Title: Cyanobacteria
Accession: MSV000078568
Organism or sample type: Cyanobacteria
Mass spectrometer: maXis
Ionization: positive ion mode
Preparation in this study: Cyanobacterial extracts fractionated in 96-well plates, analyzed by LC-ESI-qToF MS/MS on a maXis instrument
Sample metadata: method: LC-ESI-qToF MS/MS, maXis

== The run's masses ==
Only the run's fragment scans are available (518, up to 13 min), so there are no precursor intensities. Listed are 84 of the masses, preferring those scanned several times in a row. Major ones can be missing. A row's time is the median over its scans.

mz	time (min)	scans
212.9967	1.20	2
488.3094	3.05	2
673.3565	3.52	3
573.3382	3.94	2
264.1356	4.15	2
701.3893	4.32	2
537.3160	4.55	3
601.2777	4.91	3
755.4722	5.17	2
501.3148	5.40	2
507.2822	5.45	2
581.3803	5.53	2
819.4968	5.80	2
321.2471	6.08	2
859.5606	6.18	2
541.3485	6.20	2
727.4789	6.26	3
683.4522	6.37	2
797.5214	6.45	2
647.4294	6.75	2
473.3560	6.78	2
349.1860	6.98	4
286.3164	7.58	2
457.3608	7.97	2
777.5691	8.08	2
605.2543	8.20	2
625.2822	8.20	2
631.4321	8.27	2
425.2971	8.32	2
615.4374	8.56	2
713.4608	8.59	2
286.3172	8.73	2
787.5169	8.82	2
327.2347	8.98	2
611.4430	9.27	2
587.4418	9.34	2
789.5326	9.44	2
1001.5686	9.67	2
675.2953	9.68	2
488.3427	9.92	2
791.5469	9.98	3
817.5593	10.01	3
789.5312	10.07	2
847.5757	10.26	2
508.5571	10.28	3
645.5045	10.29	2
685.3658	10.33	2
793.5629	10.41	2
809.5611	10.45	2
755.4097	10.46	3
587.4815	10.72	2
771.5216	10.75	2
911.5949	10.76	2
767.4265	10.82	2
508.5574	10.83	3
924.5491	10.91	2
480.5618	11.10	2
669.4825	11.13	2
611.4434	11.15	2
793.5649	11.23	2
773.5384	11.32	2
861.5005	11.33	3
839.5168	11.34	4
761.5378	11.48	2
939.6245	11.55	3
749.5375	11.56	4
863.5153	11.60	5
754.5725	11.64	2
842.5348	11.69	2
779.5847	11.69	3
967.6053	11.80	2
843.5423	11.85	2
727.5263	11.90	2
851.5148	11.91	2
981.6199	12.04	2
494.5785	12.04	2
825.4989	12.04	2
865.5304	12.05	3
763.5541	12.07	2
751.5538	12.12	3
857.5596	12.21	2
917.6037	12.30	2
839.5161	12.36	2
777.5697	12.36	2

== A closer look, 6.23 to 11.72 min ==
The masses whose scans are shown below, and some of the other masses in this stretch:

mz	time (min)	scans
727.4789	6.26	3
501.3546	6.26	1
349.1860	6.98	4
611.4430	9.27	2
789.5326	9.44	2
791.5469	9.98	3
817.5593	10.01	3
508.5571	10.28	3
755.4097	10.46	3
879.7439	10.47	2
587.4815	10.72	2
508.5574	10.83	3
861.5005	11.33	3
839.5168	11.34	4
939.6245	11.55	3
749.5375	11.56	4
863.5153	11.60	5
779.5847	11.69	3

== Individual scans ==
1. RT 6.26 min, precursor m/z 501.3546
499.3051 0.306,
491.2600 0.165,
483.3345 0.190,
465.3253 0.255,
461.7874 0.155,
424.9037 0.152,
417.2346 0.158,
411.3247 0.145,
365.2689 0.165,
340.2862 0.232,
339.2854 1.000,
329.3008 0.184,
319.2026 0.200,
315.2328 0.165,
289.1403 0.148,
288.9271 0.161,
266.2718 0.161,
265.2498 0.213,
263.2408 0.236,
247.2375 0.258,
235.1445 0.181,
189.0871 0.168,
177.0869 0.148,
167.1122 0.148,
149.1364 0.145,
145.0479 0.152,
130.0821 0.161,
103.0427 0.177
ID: The ion is C29H50NaO5+. This ion alone may not settle the call.

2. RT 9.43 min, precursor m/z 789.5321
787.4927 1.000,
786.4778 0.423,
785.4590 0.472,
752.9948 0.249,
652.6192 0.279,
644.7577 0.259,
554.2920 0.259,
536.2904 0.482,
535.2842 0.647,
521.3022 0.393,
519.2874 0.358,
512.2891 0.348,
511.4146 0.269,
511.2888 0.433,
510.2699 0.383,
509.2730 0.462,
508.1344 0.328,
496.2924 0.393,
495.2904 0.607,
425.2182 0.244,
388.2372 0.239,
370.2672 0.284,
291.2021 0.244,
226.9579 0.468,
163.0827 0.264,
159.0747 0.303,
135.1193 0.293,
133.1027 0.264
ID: Ion formula probably C40H78NaO13+. This ion alone may not settle the call.

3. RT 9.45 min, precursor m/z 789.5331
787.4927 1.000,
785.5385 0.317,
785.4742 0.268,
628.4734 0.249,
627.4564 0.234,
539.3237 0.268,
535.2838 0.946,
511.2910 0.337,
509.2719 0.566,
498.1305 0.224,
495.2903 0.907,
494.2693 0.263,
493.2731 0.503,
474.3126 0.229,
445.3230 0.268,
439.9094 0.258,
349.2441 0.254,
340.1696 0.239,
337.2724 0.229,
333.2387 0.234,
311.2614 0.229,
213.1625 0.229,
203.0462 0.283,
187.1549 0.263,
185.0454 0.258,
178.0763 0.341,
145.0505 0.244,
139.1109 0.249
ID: The ion is C40H78NaO13+. This ion alone may not settle the call.

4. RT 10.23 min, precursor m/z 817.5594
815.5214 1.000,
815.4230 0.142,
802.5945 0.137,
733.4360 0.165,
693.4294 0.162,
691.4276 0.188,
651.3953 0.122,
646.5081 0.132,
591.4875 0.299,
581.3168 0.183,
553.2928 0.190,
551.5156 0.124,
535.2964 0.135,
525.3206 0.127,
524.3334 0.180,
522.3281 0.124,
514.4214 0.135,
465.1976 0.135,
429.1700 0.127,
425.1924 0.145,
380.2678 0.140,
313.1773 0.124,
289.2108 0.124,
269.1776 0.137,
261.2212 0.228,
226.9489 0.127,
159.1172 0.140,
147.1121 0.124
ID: Ion formula probably C42H82NaO13+. This ion alone may not settle the call.

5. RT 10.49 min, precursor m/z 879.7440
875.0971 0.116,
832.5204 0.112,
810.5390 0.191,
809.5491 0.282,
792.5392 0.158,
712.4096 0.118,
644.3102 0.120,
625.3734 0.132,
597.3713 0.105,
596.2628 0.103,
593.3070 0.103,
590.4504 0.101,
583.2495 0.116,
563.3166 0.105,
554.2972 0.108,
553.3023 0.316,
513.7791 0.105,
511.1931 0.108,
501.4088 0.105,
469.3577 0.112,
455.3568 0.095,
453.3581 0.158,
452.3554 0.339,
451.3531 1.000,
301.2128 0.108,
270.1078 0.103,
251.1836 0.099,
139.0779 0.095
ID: Ion formula probably C57H99O6+.

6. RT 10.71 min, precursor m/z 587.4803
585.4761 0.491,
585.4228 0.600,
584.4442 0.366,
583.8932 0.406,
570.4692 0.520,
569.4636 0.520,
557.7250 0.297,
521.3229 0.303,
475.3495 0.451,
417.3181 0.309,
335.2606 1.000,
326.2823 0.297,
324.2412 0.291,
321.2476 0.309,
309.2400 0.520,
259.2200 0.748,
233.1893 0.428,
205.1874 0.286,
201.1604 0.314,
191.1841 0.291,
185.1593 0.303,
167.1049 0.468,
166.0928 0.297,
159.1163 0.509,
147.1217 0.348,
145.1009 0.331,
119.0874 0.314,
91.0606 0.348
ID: Ion formula probably C36H63N2O4+. (p = 0.56).
Chance of each structure for C36H62N2O4 [M+H]+: CCC1C(O)C2C3CCC(C(C)CCOC(=O)N4CCC(N5CCCCC5)CC4)C3(C)CCC2C2(C)CCC(O)CC12: 22%; something else: 78%
Fragment ions: 145.1009 C11H13+; 159.1163 C12H15+; 167.1049 C10H15O2+; 201.1604 C10H21N2O2+; 233.1893 C16H25O+; 309.2400 C19H33O3+; 326.2823 C23H36N+; 335.2606 C21H35O3+; 475.3495 C28H47N2O4+; 569.4636 C36H61N2O3+

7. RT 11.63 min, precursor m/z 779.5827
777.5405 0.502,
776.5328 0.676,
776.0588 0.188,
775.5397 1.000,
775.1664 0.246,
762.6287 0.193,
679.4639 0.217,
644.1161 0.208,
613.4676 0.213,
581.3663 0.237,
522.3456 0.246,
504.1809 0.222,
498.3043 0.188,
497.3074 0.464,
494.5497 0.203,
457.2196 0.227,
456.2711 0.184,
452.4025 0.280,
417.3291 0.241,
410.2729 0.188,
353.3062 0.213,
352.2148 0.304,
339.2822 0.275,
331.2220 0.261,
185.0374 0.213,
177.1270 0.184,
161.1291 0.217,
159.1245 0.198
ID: Ion formula probably C42H84O10P+. This scan alone may not settle the call.

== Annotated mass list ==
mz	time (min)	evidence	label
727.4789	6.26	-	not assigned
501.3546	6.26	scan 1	probably C29H50NaO5+
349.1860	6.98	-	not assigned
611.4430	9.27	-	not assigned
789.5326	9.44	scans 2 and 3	tentatively C40H78NaO13+
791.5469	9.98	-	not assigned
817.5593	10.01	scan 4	tentatively C42H82NaO13+
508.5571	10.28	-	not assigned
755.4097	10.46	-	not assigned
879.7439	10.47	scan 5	tentatively C57H99O6+
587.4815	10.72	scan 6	tentatively C36H63N2O4+
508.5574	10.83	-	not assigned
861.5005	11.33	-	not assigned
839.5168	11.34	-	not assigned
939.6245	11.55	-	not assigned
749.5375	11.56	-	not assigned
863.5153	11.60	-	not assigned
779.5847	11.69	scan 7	tentatively C42H84O10P+